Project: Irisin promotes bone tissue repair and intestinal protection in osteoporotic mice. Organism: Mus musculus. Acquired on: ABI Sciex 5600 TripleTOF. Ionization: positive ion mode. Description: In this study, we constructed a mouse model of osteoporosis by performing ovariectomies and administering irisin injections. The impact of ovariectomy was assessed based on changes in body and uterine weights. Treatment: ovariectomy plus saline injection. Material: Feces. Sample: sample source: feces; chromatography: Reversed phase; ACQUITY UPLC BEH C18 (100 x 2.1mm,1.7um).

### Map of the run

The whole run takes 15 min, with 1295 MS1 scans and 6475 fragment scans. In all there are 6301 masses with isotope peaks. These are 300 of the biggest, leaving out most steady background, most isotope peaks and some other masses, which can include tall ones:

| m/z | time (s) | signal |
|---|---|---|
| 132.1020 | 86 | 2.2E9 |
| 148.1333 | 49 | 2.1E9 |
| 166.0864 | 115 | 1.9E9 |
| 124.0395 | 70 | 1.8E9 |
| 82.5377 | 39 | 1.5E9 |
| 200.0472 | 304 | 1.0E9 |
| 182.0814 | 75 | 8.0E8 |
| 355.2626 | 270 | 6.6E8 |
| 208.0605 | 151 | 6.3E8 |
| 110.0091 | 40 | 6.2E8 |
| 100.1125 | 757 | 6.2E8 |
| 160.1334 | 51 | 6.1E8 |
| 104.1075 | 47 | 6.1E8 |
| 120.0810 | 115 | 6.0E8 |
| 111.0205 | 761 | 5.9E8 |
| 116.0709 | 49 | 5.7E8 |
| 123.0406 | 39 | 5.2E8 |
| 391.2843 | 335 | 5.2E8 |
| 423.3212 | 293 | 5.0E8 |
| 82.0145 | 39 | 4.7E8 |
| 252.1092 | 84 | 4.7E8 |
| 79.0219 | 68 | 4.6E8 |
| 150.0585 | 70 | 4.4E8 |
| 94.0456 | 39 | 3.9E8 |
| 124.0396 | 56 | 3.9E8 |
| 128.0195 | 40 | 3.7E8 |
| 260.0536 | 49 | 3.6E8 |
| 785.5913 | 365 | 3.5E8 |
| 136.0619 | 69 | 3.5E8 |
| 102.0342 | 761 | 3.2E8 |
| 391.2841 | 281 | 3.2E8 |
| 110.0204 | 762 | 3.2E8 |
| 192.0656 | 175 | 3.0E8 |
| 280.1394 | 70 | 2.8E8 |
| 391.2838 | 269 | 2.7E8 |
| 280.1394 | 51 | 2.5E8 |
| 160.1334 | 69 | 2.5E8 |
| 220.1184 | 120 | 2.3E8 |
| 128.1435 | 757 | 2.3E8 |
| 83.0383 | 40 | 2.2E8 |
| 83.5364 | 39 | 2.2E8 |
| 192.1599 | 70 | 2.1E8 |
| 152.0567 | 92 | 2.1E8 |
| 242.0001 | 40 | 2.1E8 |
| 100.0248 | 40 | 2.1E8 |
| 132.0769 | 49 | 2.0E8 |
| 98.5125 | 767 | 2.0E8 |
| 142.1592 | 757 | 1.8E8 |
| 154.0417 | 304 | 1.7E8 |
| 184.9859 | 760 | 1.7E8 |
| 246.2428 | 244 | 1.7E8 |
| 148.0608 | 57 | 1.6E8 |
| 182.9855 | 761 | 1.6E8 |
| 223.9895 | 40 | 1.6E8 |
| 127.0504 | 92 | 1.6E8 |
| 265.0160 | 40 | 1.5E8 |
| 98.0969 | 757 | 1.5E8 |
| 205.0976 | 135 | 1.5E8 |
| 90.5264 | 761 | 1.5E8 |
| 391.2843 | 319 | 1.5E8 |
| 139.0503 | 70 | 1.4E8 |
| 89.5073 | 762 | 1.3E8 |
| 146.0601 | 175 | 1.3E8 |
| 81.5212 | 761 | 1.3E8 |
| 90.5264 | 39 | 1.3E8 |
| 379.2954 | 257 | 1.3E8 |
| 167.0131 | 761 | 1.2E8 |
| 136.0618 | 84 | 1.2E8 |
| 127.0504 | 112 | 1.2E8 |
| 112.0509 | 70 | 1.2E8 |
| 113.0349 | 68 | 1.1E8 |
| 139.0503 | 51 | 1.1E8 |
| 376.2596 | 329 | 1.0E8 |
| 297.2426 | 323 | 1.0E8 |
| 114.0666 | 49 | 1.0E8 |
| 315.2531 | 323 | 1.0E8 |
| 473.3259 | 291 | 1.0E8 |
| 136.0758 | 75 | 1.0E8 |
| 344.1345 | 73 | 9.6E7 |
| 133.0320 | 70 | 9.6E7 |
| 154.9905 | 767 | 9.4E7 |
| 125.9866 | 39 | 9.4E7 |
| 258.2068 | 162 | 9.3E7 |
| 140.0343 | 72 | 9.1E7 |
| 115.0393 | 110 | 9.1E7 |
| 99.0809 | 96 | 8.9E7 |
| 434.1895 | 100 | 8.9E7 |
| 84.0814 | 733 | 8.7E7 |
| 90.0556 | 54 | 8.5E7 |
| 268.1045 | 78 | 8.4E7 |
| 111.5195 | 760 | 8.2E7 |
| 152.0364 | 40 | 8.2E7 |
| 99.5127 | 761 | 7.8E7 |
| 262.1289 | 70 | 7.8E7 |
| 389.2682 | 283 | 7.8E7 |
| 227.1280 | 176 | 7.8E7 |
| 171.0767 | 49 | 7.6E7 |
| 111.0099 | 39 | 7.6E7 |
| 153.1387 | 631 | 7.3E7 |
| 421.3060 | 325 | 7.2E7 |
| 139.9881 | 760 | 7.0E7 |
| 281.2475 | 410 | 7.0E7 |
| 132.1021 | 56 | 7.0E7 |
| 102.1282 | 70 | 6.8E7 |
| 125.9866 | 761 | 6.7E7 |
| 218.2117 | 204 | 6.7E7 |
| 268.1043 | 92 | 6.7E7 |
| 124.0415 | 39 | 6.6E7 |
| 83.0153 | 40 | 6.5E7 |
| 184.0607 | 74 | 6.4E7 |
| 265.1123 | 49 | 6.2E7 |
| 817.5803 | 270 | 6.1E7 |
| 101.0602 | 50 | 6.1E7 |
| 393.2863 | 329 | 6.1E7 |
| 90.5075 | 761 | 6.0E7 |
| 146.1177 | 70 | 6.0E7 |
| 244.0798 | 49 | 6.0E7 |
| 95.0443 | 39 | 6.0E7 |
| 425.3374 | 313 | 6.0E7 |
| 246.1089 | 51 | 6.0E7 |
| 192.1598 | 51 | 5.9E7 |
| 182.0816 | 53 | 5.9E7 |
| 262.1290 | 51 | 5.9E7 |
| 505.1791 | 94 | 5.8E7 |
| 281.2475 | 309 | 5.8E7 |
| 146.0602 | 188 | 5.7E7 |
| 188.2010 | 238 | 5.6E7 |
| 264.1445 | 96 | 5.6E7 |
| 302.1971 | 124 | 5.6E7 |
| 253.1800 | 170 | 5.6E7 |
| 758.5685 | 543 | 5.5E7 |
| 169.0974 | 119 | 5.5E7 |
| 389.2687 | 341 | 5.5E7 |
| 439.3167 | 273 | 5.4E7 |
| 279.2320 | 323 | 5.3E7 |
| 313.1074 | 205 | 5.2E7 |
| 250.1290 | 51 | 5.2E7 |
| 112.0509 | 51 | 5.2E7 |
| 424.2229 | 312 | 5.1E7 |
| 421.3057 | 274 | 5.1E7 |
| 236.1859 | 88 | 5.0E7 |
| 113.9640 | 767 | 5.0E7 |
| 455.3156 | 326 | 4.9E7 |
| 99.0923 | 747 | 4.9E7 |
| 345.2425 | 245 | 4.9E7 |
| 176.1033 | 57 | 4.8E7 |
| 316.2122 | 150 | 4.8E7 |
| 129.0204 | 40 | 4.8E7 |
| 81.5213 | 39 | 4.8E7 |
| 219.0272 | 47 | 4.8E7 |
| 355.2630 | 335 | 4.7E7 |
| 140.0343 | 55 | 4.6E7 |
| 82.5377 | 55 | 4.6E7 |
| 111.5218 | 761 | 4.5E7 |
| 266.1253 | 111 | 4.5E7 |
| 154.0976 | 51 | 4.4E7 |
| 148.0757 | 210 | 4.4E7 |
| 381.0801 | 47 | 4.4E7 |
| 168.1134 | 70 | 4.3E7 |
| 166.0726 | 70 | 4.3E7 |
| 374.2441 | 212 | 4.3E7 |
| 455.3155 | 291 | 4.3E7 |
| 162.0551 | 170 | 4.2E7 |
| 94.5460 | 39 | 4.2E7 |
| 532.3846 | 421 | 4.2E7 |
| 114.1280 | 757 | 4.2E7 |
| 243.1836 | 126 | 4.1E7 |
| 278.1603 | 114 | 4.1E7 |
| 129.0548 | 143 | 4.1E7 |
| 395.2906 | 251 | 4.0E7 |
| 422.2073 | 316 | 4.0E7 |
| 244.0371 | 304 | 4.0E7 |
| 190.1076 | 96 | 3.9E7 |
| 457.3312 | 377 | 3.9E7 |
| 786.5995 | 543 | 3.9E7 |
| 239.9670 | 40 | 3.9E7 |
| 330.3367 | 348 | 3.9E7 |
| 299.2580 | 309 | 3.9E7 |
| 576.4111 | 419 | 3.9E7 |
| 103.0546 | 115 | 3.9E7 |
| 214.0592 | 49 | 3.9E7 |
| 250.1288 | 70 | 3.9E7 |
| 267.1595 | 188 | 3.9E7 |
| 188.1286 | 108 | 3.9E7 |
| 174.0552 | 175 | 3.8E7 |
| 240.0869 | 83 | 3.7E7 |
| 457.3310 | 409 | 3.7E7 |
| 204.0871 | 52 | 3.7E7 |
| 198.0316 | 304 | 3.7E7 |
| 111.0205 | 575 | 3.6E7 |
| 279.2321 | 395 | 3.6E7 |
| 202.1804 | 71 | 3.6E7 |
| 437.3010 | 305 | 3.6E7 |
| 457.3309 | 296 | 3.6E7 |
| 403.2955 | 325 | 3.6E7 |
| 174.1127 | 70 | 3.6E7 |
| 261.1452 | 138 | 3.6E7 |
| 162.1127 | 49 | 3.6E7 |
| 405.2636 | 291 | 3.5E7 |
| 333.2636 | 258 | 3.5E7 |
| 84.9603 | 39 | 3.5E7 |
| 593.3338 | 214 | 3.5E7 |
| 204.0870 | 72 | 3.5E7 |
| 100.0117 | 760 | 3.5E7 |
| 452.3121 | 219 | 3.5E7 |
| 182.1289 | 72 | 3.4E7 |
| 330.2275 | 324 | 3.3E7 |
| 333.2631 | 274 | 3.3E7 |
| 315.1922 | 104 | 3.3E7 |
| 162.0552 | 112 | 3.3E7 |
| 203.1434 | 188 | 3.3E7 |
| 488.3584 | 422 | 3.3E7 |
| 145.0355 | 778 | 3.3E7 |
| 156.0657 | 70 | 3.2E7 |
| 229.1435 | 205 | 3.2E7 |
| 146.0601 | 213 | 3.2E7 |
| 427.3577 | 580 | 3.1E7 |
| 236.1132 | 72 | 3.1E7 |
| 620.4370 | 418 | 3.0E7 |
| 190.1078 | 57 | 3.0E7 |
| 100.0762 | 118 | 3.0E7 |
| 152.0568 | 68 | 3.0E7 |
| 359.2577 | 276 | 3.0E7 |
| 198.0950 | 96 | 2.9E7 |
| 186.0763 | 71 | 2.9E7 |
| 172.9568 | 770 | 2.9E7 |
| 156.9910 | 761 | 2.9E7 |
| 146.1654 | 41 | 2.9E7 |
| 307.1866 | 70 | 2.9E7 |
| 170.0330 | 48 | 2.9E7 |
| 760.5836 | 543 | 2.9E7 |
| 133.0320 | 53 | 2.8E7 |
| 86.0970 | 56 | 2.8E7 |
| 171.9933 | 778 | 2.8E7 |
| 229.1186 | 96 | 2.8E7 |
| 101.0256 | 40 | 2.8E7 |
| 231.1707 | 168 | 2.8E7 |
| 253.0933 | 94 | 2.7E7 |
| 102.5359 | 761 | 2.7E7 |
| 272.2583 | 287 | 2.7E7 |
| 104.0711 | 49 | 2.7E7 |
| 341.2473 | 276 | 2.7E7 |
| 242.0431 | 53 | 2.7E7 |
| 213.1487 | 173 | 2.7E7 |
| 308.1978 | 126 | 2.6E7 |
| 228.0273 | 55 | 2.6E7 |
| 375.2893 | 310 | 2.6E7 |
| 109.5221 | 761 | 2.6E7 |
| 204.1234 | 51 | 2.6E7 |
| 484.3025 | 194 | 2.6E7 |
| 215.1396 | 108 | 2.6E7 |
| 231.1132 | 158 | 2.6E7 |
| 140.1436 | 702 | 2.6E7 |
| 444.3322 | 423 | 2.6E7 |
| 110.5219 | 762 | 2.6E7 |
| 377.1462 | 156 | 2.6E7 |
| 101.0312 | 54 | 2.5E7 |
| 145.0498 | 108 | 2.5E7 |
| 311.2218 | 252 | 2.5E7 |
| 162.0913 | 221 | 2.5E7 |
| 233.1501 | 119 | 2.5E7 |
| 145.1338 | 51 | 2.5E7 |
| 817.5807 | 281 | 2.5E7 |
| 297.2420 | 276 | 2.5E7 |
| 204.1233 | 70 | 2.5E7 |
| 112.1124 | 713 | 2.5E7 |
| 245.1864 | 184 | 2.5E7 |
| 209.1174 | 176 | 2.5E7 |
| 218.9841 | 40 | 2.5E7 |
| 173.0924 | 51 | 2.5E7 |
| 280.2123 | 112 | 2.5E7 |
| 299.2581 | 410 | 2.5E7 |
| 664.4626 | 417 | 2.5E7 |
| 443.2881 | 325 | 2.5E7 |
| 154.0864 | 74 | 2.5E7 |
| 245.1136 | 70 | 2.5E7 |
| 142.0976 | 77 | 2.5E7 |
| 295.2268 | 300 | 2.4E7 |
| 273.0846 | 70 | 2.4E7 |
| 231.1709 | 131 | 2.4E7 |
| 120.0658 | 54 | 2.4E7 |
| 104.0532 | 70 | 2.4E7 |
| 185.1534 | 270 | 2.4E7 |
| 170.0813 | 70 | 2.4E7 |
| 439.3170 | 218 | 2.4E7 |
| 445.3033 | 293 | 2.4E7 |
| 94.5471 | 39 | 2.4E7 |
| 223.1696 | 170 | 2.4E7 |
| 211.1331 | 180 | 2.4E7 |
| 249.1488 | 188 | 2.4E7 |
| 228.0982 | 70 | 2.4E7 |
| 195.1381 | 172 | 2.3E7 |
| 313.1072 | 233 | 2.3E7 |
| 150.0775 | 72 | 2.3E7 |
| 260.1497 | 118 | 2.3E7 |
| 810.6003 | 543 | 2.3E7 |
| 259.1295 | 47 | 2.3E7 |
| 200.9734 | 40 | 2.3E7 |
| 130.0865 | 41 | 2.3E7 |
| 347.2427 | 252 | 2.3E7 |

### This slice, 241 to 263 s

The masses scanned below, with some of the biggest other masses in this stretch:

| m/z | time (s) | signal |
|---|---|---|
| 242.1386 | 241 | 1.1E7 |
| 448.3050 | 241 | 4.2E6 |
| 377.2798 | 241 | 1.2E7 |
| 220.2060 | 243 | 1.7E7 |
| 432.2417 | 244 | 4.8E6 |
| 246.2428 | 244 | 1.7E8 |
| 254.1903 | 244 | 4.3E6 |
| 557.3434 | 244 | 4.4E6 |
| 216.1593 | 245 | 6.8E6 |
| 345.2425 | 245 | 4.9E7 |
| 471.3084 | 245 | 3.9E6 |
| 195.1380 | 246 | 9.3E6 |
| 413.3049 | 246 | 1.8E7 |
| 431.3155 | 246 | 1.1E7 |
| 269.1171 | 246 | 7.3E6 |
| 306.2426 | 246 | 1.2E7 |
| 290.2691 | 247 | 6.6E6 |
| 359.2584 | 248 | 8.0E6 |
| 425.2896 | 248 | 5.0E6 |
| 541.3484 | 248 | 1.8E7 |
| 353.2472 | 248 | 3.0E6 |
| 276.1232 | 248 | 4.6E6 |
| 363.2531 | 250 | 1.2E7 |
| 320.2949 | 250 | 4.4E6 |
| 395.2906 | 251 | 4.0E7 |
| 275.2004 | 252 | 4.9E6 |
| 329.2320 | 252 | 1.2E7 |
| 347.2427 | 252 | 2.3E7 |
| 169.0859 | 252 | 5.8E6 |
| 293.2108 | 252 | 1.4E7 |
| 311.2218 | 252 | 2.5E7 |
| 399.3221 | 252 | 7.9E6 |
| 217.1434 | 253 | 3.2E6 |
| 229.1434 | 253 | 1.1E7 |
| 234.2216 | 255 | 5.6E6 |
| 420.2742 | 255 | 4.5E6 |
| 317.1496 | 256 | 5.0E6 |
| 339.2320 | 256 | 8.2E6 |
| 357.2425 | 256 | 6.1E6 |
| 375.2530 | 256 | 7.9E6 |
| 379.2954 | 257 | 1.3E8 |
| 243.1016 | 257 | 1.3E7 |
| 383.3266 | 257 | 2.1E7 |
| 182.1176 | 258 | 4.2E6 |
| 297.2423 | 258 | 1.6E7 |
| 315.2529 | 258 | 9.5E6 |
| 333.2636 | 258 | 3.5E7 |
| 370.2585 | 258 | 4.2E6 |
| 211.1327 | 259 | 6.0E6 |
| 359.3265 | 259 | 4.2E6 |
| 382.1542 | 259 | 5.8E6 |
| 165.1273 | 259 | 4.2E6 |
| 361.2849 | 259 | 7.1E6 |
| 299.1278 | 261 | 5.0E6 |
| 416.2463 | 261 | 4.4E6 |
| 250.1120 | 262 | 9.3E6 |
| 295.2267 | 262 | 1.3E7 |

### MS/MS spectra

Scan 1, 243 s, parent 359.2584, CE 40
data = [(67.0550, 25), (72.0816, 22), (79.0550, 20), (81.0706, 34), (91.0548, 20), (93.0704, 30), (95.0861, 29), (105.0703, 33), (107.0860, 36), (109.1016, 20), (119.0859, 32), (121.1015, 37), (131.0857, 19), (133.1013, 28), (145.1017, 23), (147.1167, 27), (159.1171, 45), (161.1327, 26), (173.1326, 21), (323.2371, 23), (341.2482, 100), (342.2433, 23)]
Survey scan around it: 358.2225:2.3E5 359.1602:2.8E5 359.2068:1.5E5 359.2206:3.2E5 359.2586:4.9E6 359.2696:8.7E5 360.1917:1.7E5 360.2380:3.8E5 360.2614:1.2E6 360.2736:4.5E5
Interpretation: Precursor loses H2O to 341.2482, 2 H2O to 323.2371. By mass alone: 173.1326 C13H17+, 161.1327 C12H17+, 159.1171 C12H15+, 147.1167 C11H15+, 145.1017 C11H13+, 133.1013 C10H13+, 131.0857 C10H11+, 121.1015 C9H13+, 119.0859 C9H11+, 109.1016 C8H13+, 107.0860 C8H11+, 105.0703 C8H9+, 95.0861 C7H11+, 93.0704 C7H9+, 91.0548 C7H7+, 81.0706 C6H9+, 79.0550 C6H7+, 72.0816 C4H10N+, 67.0550 C5H7+. Possible markers: 91.0548 (benzyl or tropylium).

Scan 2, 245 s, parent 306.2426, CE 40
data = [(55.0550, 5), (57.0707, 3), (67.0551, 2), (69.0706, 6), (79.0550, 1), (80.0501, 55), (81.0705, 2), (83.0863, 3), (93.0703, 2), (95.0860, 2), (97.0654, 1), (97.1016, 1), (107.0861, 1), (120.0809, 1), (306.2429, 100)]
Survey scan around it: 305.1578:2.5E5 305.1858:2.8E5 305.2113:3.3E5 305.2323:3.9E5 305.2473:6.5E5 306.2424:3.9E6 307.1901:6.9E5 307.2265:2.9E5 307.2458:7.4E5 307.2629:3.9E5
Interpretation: Composition C19H32NO2+; not identified further. (p = 1.00).
Fragment ions:
- 306.2429 C19H32NO2+ (precursor)
- 93.0703 C7H9+
- 83.0863 C6H11+
- 81.0705 C6H9+
- 80.0501 C5H6N+
- 69.0706 C5H9+
- 57.0707 C4H9+
- 55.0550 C4H7+

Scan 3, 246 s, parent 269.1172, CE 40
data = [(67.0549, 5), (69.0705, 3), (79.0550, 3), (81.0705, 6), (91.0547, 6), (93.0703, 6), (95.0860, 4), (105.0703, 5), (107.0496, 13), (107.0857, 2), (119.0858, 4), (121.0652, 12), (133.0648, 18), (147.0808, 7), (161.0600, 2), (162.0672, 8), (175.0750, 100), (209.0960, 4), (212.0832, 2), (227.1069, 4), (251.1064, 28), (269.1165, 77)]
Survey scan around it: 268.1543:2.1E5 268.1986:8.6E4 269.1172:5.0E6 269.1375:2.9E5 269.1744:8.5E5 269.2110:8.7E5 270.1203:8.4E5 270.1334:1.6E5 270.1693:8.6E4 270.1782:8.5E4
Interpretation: Precursor loses H2O to 251.1064. By mass alone: 121.0652 C8H9O+, 107.0496 C7H7O+, 93.0703 C7H9+, 91.0547 C7H7+, 81.0705 C6H9+.

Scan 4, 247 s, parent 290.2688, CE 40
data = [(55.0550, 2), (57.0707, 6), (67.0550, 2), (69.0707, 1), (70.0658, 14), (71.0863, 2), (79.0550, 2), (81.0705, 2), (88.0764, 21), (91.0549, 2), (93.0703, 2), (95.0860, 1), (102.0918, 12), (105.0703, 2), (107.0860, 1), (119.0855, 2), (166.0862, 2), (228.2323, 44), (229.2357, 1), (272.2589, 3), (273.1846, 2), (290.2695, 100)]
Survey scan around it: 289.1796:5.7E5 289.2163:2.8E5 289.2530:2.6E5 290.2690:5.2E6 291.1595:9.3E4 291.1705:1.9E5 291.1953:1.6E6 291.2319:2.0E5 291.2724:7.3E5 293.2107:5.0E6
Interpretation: Composition C16H36NO3+; not identified further. (p = 0.99).
Fragment ions:
- 290.2695 C16H36NO3+ (precursor)
- 272.2589 C16H34NO2+ loss of H2O
- 228.2323 C14H30NO+ loss of C2H6O2
- 105.0703 C8H9+
- 102.0918 C5H12NO+
- 93.0703 C7H9+
- 88.0764 C4H10NO+
- 81.0705 C6H9+
- 71.0863 C5H11+
- 70.0658 C4H8N+
- 57.0707 C4H9+

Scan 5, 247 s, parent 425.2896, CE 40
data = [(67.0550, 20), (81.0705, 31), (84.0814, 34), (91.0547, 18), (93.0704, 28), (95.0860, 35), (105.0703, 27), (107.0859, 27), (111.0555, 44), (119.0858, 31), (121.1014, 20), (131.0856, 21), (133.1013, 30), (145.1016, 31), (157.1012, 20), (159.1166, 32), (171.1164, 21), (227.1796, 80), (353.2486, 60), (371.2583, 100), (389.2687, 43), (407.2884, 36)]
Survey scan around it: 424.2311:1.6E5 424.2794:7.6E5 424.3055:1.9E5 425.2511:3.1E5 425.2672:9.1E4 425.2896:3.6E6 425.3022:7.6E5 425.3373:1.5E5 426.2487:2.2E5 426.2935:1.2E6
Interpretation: Precursor loses 2 H2O to 389.2687, 3 H2O to 371.2583. By mass alone: 157.1012 C12H13+, 145.1016 C11H13+, 133.1013 C10H13+, 131.0856 C10H11+, 121.1014 C9H13+, 119.0858 C9H11+, 111.0555 C5H7N2O+, 107.0859 C8H11+, 105.0703 C8H9+, 95.0860 C7H11+, 93.0704 C7H9+, 91.0547 C7H7+, 84.0814 C5H10N+, 81.0705 C6H9+, 67.0550 C5H7+. Possible markers: 91.0547 (benzyl or tropylium), 84.0814 (lysine or pipecolate immonium).

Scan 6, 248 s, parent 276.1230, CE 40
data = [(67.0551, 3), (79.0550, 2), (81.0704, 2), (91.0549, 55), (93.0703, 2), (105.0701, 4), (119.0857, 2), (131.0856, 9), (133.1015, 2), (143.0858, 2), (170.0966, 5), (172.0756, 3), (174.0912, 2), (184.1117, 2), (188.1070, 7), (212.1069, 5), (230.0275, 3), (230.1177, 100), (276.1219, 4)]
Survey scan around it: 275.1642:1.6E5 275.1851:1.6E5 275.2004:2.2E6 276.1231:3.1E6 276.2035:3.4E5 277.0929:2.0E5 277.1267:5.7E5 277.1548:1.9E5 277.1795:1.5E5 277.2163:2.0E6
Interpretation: Composition C15H18NO4+; not identified further. (p = 0.99).
Fragment ions:
- 276.1219 C15H18NO4+ (precursor)
- 230.1177 C14H16NO2+ loss of CH2O2
- 212.1069 C14H14NO+ loss of CH2O2 + H2O
- 188.1070 C12H14NO+ loss of C3H4O3
- 170.0966 C12H12N+
- 131.0856 C10H11+
- 91.0549 C7H7+

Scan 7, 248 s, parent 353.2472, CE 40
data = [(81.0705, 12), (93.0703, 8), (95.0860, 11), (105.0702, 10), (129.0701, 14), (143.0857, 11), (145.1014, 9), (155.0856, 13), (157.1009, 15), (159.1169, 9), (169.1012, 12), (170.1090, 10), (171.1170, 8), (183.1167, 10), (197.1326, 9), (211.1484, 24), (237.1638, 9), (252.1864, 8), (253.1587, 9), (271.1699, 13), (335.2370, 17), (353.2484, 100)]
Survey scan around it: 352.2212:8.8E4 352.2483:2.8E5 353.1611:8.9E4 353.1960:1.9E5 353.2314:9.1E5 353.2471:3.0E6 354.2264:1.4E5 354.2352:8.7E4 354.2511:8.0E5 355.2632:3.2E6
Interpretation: Composition C24H33O2+; not identified further. (p = 1.00). Likely class: Steroids and steroid derivatives. May be an in-source fragment.
Fragment ions:
- 353.2484 C24H33O2+ (precursor)
- 335.2370 C24H31O+ loss of H2O
- 271.1699 C18H23O2+ loss of C6H10
- 253.1587 C18H21O+
- 237.1638 C18H21+
- 211.1484 C16H19+
- 197.1326 C15H17+
- 183.1167 C14H15+
- 171.1170 C13H15+
- 170.1090 C13H14+•
- 169.1012 C13H13+
- 159.1169 C12H15+
- 157.1009 C12H13+
- 155.0856 C12H11+
- 145.1014 C11H13+
- 143.0857 C11H11+
- 129.0701 C10H9+
- 105.0702 C8H9+
- 95.0860 C7H11+
- 93.0703 C7H9+
- 81.0705 C6H9+

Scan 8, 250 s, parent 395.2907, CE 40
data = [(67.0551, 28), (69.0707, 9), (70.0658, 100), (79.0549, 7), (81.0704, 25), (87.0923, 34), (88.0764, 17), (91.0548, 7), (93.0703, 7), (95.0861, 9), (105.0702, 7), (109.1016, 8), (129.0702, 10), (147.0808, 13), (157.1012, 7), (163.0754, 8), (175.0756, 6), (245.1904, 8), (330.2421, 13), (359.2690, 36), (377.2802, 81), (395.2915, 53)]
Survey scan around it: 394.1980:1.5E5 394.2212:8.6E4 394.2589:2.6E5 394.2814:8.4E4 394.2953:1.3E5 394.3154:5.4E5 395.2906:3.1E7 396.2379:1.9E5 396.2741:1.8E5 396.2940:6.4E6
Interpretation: Composition C22H39N2O4+; not identified further. (p = 0.99).
Fragment ions:
- 395.2915 C22H39N2O4+ (precursor)
- 377.2802 C22H37N2O3+ loss of H2O
- 359.2690 C22H35N2O2+ loss of 2 H2O
- 245.1904 C17H25O+
- 175.0756 C11H11O2+
- 163.0754 C10H11O2+
- 157.1012 C12H13+
- 147.0808 C10H11O+
- 129.0702 C10H9+
- 109.1016 C8H13+
- 105.0702 C8H9+
- 95.0861 C7H11+
- 93.0703 C7H9+
- 91.0548 C7H7+
- 88.0764 C4H10NO+
- 87.0923 C4H11N2+
- 81.0704 C6H9+
- 79.0549 C6H7+
- 70.0658 C4H8N+
- 69.0707 C5H9+
- 67.0551 C5H7+

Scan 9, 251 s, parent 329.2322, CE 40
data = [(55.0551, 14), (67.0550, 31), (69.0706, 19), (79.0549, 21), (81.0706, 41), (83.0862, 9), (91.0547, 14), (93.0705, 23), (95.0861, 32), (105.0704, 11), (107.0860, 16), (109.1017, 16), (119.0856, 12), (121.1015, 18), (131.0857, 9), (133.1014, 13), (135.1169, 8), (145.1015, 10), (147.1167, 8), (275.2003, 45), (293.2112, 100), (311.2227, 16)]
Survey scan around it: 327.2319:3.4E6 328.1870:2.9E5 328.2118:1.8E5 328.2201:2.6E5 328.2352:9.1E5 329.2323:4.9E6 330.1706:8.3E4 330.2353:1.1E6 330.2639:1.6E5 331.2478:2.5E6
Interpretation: Composition C18H33O5+; not identified further. (p = 1.00). Likely class: Fatty Acyls.
Fragment ions:
- 311.2227 C18H31O4+ loss of H2O
- 293.2112 C18H29O3+ loss of 2 H2O
- 275.2003 C18H27O2+ loss of 3 H2O
- 147.1167 C11H15+
- 145.1015 C11H13+
- 135.1169 C10H15+
- 133.1014 C10H13+
- 131.0857 C10H11+
- 121.1015 C9H13+
- 119.0856 C9H11+
- 109.1017 C8H13+
- 107.0860 C8H11+
- 105.0704 C8H9+
- 95.0861 C7H11+
- 93.0705 C7H9+
- 91.0547 C7H7+
- 83.0862 C6H11+
- 81.0706 C6H9+
- 79.0549 C6H7+
- 69.0706 C5H9+
- 67.0550 C5H7+
- 55.0551 C4H7+

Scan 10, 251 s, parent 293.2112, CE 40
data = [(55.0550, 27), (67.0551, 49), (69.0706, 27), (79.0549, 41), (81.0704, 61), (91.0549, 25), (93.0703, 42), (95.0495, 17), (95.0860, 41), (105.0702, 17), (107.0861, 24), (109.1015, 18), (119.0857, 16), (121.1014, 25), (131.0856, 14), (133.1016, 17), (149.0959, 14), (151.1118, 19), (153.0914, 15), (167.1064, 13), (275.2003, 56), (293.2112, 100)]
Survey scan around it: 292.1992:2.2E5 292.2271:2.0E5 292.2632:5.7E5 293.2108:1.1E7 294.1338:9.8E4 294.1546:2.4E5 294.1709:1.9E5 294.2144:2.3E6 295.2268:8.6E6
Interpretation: Elutes with scan 9, and the two masses fit one molecule, C18H32O5, as [M+H]+ there and [M+H-2H2O]+ here. So this ion is probably C18H29O3+.
Fragment ions:
- 293.2112 C18H29O3+ (precursor)
- 275.2003 C18H27O2+ loss of H2O
- 167.1064 C10H15O2+
- 153.0914 C9H13O2+
- 151.1118 C10H15O+
- 149.0959 C10H13O+
- 133.1016 C10H13+
- 131.0856 C10H11+
- 121.1014 C9H13+
- 119.0857 C9H11+
- 109.1015 C8H13+
- 107.0861 C8H11+
- 105.0702 C8H9+
- 95.0860 C7H11+
- 95.0495 C6H7O+
- 93.0703 C7H9+
- 91.0549 C7H7+
- 81.0704 C6H9+
- 79.0549 C6H7+
- 69.0706 C5H9+
- 67.0551 C5H7+
- 55.0550 C4H7+

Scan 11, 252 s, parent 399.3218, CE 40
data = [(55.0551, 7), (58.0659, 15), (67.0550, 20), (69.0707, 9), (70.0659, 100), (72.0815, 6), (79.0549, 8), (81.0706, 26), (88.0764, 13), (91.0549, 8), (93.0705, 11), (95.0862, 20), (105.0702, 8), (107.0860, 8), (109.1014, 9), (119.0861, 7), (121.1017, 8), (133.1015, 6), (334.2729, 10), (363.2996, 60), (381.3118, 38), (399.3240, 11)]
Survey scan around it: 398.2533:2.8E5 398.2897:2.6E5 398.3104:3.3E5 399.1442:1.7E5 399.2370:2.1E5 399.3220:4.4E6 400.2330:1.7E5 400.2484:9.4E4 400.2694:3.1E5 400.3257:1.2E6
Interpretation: C22H43N2O4+; most likely C22H42N2O4 as [M+H]+. No structure assigned. (p = 0.93).
Fragment ions:
- 399.3240 C22H43N2O4+ (precursor)
- 381.3118 C22H41N2O3+ loss of H2O
- 133.1015 C10H13+
- 121.1017 C9H13+
- 119.0861 C9H11+
- 109.1014 C8H13+
- 107.0860 C8H11+
- 105.0702 C8H9+
- 95.0862 C7H11+
- 93.0705 C7H9+
- 91.0549 C7H7+
- 88.0764 C4H10NO+
- 81.0706 C6H9+
- 79.0549 C6H7+
- 72.0815 C4H10N+
- 70.0659 C4H8N+
- 69.0707 C5H9+
- 67.0550 C5H7+
- 58.0659 C3H8N+
- 55.0551 C4H7+

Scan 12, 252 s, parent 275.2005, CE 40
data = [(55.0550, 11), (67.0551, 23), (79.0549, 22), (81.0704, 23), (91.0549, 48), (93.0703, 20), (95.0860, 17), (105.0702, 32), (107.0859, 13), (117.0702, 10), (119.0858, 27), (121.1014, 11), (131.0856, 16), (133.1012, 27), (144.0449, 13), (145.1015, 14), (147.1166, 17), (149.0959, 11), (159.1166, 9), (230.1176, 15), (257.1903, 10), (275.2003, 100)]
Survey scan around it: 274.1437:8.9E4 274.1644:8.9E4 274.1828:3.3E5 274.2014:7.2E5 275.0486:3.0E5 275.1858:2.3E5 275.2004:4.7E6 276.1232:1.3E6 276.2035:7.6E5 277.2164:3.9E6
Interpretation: Composition C18H27O2+; not identified further. (p = 1.00). Likely class: Fatty Acyls. May be an in-source fragment.
Fragment ions:
- 275.2003 C18H27O2+ (precursor)
- 257.1903 C18H25O+ loss of H2O
- 159.1166 C12H15+
- 149.0959 C10H13O+
- 147.1166 C11H15+
- 145.1015 C11H13+
- 133.1012 C10H13+
- 131.0856 C10H11+
- 121.1014 C9H13+
- 119.0858 C9H11+
- 117.0702 C9H9+
- 107.0859 C8H11+
- 105.0702 C8H9+
- 95.0860 C7H11+
- 93.0703 C7H9+
- 91.0549 C7H7+
- 81.0704 C6H9+
- 79.0549 C6H7+
- 67.0551 C5H7+
- 55.0550 C4H7+

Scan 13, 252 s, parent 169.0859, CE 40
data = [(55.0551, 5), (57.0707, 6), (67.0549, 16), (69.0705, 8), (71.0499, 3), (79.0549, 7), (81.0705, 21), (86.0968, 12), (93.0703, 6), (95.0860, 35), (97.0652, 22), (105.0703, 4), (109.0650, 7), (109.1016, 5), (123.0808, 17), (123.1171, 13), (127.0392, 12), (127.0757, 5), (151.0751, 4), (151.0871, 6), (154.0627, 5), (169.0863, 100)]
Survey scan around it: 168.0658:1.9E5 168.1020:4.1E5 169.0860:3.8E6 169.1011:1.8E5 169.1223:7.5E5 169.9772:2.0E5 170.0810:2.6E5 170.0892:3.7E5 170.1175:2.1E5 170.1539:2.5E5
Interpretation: Precursor loses C3H6 to 127.0392, CH2O2 to 123.0808, C2H4O2 to 109.0650, C2H2O3 to 95.0860. By mass alone: 123.0808 C8H11O+, 109.1016 C8H13+, 105.0703 C8H9+, 97.0652 C6H9O+, 95.0860 C7H11+, 93.0703 C7H9+, 81.0705 C6H9+, 79.0549 C6H7+, 71.0499 C4H7O+, 69.0705 C5H9+, 67.0549 C5H7+, 57.0707 C4H9+, 55.0551 C4H7+.

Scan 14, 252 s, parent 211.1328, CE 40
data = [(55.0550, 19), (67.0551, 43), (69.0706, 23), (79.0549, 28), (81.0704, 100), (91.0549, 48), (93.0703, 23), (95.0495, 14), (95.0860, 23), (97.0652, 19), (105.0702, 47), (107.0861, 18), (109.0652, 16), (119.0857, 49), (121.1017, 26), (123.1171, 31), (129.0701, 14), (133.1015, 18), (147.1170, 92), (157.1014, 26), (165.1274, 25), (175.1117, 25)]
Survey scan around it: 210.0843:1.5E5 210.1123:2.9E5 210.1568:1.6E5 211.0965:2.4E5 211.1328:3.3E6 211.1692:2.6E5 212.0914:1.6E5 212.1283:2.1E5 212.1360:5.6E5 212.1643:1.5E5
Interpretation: A weak lead: FA 12:2;O2, C12H20O4, [M+H-H2O]+. (p = 0.50).
Fragment ions:
- 175.1117 C12H15O+ loss of 2 H2O
- 165.1274 C11H17O+ loss of CH2O2
- 157.1014 C12H13+ loss of 3 H2O
- 147.1170 C11H15+ loss of CH2O2 + H2O
- 133.1015 C10H13+ loss of C2H6O3
- 129.0701 C10H9+
- 123.1171 C9H15+ loss of C3H4O3
- 121.1017 C9H13+ loss of C3H6O3
- 119.0857 C9H11+ loss of C3H8O3
- 109.0652 C7H9O+
- 107.0861 C8H11+
- 105.0702 C8H9+
- 97.0652 C6H9O+
- 95.0860 C7H11+
- 95.0495 C6H7O+
- 93.0703 C7H9+
- 91.0549 C7H7+
- 81.0704 C6H9+
- 79.0549 C6H7+
- 69.0706 C5H9+
- 67.0551 C5H7+
- 55.0550 C4H7+

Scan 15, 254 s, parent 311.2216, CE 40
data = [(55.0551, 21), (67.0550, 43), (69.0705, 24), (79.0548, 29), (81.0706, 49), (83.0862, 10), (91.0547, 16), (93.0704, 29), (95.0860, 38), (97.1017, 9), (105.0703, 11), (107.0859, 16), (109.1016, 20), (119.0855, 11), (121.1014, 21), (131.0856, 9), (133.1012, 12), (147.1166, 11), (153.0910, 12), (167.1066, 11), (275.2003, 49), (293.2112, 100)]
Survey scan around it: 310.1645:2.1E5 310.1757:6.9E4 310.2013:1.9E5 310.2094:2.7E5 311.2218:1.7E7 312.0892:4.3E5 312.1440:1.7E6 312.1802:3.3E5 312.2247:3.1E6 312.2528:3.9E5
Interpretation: Appears at about the same time as scan 9, and the two masses fit one molecule, C18H32O5, as [M+H]+ there and [M+H-H2O]+ here. That would make the ion C18H31O4+.
Fragment ions:
- 293.2112 C18H29O3+ loss of H2O
- 275.2003 C18H27O2+ loss of 2 H2O
- 167.1066 C10H15O2+
- 153.0910 C9H13O2+
- 147.1166 C11H15+
- 133.1012 C10H13+
- 131.0856 C10H11+
- 121.1014 C9H13+
- 119.0855 C9H11+
- 109.1016 C8H13+
- 107.0859 C8H11+
- 105.0703 C8H9+
- 97.1017 C7H13+
- 95.0860 C7H11+
- 93.0704 C7H9+
- 91.0547 C7H7+
- 83.0862 C6H11+
- 81.0706 C6H9+
- 79.0548 C6H7+
- 69.0705 C5H9+
- 67.0550 C5H7+
- 55.0551 C4H7+

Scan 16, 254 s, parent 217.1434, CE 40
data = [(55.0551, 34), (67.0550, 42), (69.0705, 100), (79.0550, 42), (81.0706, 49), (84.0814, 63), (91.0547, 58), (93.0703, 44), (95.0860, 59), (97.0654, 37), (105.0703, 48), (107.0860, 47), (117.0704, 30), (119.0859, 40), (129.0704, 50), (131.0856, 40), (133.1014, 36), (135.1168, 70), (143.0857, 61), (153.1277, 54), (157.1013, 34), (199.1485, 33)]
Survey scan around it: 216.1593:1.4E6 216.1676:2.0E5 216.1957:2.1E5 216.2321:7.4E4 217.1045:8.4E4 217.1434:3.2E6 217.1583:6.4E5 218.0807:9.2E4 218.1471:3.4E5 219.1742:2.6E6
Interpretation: Precursor loses CH2O2 + H2O to 153.1277. By mass alone: 97.0654 C6H9O+, 95.0860 C7H11+, 84.0814 C5H10N+, 81.0706 C6H9+, 69.0705 C5H9+, 67.0550 C5H7+, 55.0551 C4H7+. Possible markers: 84.0814 (lysine or pipecolate immonium).

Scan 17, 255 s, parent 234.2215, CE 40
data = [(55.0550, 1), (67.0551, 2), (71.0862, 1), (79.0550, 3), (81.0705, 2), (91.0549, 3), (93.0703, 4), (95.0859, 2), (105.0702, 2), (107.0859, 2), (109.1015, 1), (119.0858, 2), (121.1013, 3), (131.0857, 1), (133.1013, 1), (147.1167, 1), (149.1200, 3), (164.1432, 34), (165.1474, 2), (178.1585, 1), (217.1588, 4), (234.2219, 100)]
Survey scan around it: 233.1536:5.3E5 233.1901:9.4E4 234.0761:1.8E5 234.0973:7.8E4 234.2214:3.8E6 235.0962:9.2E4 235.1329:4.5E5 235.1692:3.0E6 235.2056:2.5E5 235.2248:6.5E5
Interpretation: Composition C16H28N+; not identified further. (p = 0.95).
Fragment ions:
- 234.2219 C16H28N+ (precursor)
- 164.1432 C11H18N+ loss of C5H10
- 133.1013 C10H13+
- 121.1013 C9H13+
- 119.0858 C9H11+
- 107.0859 C8H11+
- 105.0702 C8H9+
- 95.0859 C7H11+
- 93.0703 C7H9+
- 91.0549 C7H7+
- 81.0705 C6H9+
- 79.0550 C6H7+
- 67.0551 C5H7+

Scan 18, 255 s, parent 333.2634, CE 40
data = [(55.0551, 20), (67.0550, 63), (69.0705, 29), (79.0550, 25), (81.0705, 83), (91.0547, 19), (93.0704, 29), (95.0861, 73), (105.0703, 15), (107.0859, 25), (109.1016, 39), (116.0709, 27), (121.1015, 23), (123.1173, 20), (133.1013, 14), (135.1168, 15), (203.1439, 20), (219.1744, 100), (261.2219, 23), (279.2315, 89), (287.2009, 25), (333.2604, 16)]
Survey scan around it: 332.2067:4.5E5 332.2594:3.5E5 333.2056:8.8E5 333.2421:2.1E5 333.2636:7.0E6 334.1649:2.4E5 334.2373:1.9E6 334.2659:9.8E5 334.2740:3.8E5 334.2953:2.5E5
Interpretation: C18H37O5+; most likely C18H36O5 as [M+H]+. No structure assigned. (p = 0.95). Likely class: Fatty Acyls.
Structure candidates for C18H36O5 [M+H]+, most likely first:
- CCCCCC(O)C(O)CC(O)CCCCCCCCC(=O)O (in silico): 0.05
- 9,10,13-trihydroxystearic acid, CCCCCC(O)CCC(O)C(O)CCCCCCCC(=O)O: 0.04
- 9,12,13-trihydroxyoctadecanoic acid, CCCCCC(O)C(O)CCC(O)CCCCCCCC(=O)O (in silico): 0.03
- not listed: 0.88
Fragment ions:
- 279.2315 C18H31O2+ loss of 3 H2O
- 261.2219 C18H29O+
- 219.1744 C15H23O+
- 135.1168 C10H15+
- 133.1013 C10H13+
- 123.1173 C9H15+
- 121.1015 C9H13+
- 109.1016 C8H13+
- 107.0859 C8H11+
- 105.0703 C8H9+
- 95.0861 C7H11+
- 93.0704 C7H9+
- 91.0547 C7H7+
- 81.0705 C6H9+
- 79.0550 C6H7+
- 69.0705 C5H9+
- 67.0550 C5H7+
- 55.0551 C4H7+

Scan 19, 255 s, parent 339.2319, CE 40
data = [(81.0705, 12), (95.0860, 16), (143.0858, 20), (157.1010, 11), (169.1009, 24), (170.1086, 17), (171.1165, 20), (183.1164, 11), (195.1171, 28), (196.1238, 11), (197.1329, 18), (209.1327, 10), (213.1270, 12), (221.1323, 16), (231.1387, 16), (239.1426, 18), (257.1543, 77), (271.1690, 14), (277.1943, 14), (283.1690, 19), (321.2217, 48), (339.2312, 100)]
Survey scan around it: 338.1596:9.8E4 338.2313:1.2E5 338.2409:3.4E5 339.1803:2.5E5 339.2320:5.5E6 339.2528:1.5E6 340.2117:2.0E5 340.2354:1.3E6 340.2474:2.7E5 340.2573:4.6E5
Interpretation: Best ion formula, uncertain: C23H31O2+. (p = 0.81).
Fragment ions:
- 339.2312 C23H31O2+ (precursor)
- 321.2217 C23H29O+ loss of H2O
- 283.1690 C19H23O2+ loss of C4H8
- 271.1690 C18H23O2+ loss of C5H8
- 257.1543 C17H21O2+ loss of C6H10
- 231.1387 C15H19O2+
- 221.1323 C17H17+
- 209.1327 C16H17+
- 197.1329 C15H17+
- 195.1171 C15H15+
- 171.1165 C13H15+
- 169.1009 C13H13+
- 157.1010 C12H13+
- 143.0858 C11H11+
- 95.0860 C7H11+
- 81.0705 C6H9+

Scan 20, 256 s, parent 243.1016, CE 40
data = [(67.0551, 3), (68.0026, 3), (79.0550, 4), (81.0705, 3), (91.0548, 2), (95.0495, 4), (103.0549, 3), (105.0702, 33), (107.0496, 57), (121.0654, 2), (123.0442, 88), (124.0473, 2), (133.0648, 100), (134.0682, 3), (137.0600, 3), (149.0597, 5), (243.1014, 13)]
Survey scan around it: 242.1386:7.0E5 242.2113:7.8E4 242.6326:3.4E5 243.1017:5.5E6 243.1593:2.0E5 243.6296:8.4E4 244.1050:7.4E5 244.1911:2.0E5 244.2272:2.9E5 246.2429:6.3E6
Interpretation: Level 2: Equol | C15H14O3 | [M+H]+ | Oc1ccc(C2COc3cc(O)ccc3C2)cc1. Compound class: Phenylpropanoids and polyketides > Isoflavonoids.
Fragment ions:
- 243.1014 C15H15O3+ (precursor)
- 149.0597 C9H9O2+ loss of C6H6O
- 137.0600 C8H9O2+
- 133.0648 C9H9O+
- 123.0442 C7H7O2+
- 121.0654 C8H9O+
- 107.0496 C7H7O+ hydroxybenzyl
- 105.0702 C8H9+
- 103.0549 C8H7+
- 95.0495 C6H7O+
- 79.0550 C6H7+

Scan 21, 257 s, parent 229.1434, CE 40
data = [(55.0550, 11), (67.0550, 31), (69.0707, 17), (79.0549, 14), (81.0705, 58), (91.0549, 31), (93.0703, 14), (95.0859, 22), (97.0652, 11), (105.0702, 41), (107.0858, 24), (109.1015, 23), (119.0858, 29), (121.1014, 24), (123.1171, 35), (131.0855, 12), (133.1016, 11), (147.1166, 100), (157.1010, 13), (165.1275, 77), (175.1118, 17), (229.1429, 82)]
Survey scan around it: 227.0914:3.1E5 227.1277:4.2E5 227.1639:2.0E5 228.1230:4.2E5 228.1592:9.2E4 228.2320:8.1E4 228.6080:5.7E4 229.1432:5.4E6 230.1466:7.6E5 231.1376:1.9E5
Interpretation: C12H20O4, seen as [M+H]+: FA 12:2;O2. Class: fatty acid.
Fragment ions:
- 229.1429 C12H21O4+ (precursor)
- 175.1118 C12H15O+ loss of 3 H2O
- 165.1275 C11H17O+ loss of CH2O2 + H2O
- 157.1010 C12H13+
- 147.1166 C11H15+
- 133.1016 C10H13+
- 123.1171 C9H15+
- 121.1014 C9H13+
- 119.0858 C9H11+
- 109.1015 C8H13+
- 107.0858 C8H11+
- 105.0702 C8H9+
- 97.0652 C6H9O+
- 95.0859 C7H11+
- 93.0703 C7H9+
- 91.0549 C7H7+
- 81.0705 C6H9+
- 79.0549 C6H7+
- 69.0707 C5H9+
- 67.0550 C5H7+
- 55.0550 C4H7+

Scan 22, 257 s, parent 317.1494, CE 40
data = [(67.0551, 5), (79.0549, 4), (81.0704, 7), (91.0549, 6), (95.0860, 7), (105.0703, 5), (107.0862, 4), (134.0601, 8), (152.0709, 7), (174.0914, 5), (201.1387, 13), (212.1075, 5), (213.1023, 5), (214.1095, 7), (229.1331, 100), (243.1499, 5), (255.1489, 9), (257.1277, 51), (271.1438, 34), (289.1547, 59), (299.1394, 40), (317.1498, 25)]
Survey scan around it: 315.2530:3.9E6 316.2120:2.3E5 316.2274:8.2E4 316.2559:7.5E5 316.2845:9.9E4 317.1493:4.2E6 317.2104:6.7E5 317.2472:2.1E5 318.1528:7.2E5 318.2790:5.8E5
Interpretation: C17H21N2O4+; most likely C17H20N2O4 as [M+H]+. No structure assigned.

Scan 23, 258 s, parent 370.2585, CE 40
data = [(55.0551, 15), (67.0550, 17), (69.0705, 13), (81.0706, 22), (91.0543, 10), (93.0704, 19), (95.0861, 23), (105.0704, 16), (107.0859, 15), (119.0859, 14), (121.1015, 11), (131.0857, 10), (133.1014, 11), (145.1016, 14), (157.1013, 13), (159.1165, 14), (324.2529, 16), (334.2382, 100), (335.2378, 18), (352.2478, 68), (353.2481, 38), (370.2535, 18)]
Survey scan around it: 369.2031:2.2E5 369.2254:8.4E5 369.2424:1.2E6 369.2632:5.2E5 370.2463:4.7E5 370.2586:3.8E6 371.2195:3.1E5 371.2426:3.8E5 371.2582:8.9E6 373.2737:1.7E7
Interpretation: Precursor loses 2 H2O to 334.2382, CH2O2 to 324.2529. By mass alone: 157.1013 C12H13+, 145.1016 C11H13+, 133.1014 C10H13+, 131.0857 C10H11+, 121.1015 C9H13+, 119.0859 C9H11+, 107.0859 C8H11+, 105.0704 C8H9+, 95.0861 C7H11+, 93.0704 C7H9+, 91.0543 C7H7+, 81.0706 C6H9+, 69.0705 C5H9+, 67.0550 C5H7+, 55.0551 C4H7+.

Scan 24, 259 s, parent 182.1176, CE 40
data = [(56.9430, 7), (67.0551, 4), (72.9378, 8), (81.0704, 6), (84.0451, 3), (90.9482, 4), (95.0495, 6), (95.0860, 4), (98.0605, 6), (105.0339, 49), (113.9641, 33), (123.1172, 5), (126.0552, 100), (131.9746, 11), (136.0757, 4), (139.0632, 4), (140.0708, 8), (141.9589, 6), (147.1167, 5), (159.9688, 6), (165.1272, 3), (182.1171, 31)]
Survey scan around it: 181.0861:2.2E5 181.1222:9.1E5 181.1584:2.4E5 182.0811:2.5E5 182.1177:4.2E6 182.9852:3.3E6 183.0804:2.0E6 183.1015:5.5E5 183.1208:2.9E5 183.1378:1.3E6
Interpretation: Best ion formula, uncertain: C10H16NO2+. (p = 0.65).
Fragment ions:
- 182.1171 C10H16NO2+ (precursor)
- 140.0708 C7H10NO2+ loss of C3H6
- 136.0757 C8H10NO+ loss of C2H6O
- 126.0552 C6H8NO2+ loss of C4H8
- 123.1172 C9H15+ loss of CHNO2
- 105.0339 C7H5O+
- 98.0605 C5H8NO+ loss of C5H8O
- 95.0495 C6H7O+ loss of C4H9NO
- 81.0704 C6H9+

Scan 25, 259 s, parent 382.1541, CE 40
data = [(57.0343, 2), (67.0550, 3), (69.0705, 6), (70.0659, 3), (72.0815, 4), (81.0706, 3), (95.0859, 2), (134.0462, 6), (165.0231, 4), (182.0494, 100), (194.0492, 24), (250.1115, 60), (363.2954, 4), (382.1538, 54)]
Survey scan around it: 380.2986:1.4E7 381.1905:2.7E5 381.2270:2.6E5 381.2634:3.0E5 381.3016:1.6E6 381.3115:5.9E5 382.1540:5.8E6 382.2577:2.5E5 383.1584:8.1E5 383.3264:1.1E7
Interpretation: [M+H]+ of C16H23N5O4S, probably CSc1nc(NCC=C(C)C)c2ncn(C3OC(CO)C(O)C3O)c2n1. (p = 0.78). Likely class: Purine nucleosides.
Structure candidates for C16H23N5O4S [M+H]+, most likely first:
- CSc1nc(NCC=C(C)C)c2ncn(C3OC(CO)C(O)C3O)c2n1: 0.78
- not listed: 0.22
Fragment ions:
- 382.1538 C16H24N5O4S+ (precursor)
- 250.1115 C10H20NO4S+
- 194.0492 C6H12NO4S+
- 72.0815 C4H10N+
- 69.0705 C5H9+

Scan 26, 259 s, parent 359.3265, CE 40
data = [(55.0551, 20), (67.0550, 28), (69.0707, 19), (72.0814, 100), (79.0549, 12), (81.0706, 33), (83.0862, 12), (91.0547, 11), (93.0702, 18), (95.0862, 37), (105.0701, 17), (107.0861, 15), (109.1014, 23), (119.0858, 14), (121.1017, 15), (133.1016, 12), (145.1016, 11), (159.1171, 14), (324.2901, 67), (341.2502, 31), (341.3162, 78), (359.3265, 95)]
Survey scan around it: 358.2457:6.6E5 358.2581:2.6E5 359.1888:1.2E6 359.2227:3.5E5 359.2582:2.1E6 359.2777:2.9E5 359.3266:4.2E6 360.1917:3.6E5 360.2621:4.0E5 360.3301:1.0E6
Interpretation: C20H43N2O3+; most likely C20H42N2O3 as [M+H]+. No structure assigned. (p = 0.92).
Structure candidates for C20H42N2O3 [M+H]+, most likely first:
- NCCCCNC(=O)CCCCCCCCC(O)CCCCCCO (in silico): 0.09
- NCCCCNC(=O)CCCCCCCC(O)CCCCCCCO (in silico): 0.07
- not listed: 0.84
Fragment ions:
- 359.3265 C20H43N2O3+ (precursor)
- 341.3162 C20H41N2O2+ loss of H2O
- 324.2901 C20H38NO2+ loss of H2O + NH3
- 159.1171 C12H15+
- 145.1016 C11H13+
- 133.1016 C10H13+
- 121.1017 C9H13+
- 119.0858 C9H11+
- 109.1014 C8H13+
- 107.0861 C8H11+
- 105.0701 C8H9+
- 95.0862 C7H11+
- 93.0702 C7H9+
- 91.0547 C7H7+
- 83.0862 C6H11+
- 81.0706 C6H9+
- 79.0549 C6H7+
- 72.0814 C4H10N+
- 69.0707 C5H9+
- 67.0550 C5H7+
- 55.0551 C4H7+

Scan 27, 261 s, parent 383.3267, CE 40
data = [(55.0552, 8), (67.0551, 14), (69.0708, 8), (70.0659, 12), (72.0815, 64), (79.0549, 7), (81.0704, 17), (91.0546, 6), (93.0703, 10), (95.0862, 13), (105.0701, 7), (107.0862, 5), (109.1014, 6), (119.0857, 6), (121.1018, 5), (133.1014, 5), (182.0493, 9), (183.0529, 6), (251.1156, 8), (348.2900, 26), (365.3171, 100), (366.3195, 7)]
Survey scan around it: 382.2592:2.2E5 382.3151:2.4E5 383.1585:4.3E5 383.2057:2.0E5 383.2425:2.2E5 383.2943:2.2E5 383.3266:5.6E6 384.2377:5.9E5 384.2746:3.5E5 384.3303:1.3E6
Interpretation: C22H43N2O3+; most likely C22H42N2O3 as [M+H]+. No structure assigned. (p = 0.97).
Fragment ions:
- 365.3171 C22H41N2O2+ loss of H2O
- 348.2900 C22H38NO2+ loss of H2O + NH3
- 133.1014 C10H13+
- 121.1018 C9H13+
- 119.0857 C9H11+
- 109.1014 C8H13+
- 107.0862 C8H11+
- 105.0701 C8H9+
- 95.0862 C7H11+
- 93.0703 C7H9+
- 91.0546 C7H7+
- 81.0704 C6H9+
- 79.0549 C6H7+
- 72.0815 C4H10N+
- 70.0659 C4H8N+
- 69.0708 C5H9+
- 67.0551 C5H7+
- 55.0552 C4H7+

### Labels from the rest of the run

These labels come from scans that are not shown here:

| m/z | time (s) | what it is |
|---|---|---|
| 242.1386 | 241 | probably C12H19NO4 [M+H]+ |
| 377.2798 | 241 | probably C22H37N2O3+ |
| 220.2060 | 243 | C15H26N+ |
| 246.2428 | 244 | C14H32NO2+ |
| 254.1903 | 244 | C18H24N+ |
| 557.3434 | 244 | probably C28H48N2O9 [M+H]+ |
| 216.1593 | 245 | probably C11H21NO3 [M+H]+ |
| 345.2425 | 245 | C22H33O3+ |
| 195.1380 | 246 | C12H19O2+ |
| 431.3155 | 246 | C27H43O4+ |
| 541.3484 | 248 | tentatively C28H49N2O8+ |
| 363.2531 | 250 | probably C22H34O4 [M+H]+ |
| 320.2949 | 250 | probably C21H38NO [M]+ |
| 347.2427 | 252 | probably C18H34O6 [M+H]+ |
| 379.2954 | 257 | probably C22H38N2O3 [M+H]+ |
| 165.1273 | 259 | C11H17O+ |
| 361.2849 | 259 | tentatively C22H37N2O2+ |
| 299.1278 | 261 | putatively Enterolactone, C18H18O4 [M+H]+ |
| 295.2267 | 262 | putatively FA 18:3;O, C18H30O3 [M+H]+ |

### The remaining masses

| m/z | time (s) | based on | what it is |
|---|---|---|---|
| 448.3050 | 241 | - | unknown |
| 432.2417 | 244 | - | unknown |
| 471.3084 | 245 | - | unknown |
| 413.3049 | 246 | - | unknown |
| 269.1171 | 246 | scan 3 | unknown |
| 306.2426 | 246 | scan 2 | C19H32NO2+ |
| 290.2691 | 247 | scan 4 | C16H36NO3+ |
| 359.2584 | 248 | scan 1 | unknown |
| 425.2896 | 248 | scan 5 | unknown |
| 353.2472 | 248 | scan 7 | C24H33O2+ |
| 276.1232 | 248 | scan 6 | C15H18NO4+ |
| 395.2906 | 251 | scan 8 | C22H39N2O4+ |
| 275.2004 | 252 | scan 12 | C18H27O2+ |
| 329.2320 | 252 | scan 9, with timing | probably [M+H-H2O]+ of the molecule that gives 347.2427 (C18H34O6) |
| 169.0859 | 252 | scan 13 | unknown |
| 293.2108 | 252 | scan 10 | C18H29O3+ |
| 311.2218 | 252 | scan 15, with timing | probably [M+H-2H2O]+ of the molecule that gives 347.2427 (C18H34O6) |
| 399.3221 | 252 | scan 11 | probably C22H42N2O4 [M+H]+ |
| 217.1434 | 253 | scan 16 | unknown |
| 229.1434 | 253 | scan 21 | putatively FA 12:2;O2, C12H20O4 [M+H]+ |
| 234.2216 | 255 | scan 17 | C16H28N+ |
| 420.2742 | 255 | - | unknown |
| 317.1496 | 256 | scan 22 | probably C17H20N2O4 [M+H]+ |
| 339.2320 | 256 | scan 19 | tentatively C23H31O2+ |
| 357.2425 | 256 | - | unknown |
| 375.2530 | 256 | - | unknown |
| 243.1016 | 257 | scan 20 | putatively Equol, C15H14O3 [M+H]+ |
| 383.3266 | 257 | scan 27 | probably C22H42N2O3 [M+H]+ |
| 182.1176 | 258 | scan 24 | tentatively C10H16NO2+ |
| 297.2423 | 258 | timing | probably [M+H-2H2O]+ of the molecule that gives 333.2636 (C18H36O5) |
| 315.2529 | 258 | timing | probably [M+H-H2O]+ of the molecule that gives 333.2636 (C18H36O5) |
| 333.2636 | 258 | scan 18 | probably C18H36O5 [M+H]+ |
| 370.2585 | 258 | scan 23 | unknown |
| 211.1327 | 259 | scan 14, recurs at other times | tentatively FA 12:2;O2, C12H20O4 [M+H-H2O]+ (perhaps background, or a peak's tail) |
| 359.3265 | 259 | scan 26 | probably C20H42N2O3 [M+H]+ |
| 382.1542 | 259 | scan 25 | likely CSc1nc(NCC=C(C)C)c2ncn(C3OC(CO)C(O)C3O)c2n1, C16H23N5O4S [M+H]+ |
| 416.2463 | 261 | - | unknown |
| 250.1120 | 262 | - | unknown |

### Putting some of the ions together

- At 252 s, 3 masses probably come from one molecule, C18H34O6: 347.2427 [M+H]+, 329.2320 [M+H-H2O]+ and 311.2218 [M+H-2H2O]+.
- At 258 s, 3 masses probably come from one molecule, C18H36O5: 333.2636 [M+H]+, 315.2529 [M+H-H2O]+ and 297.2423 [M+H-2H2O]+.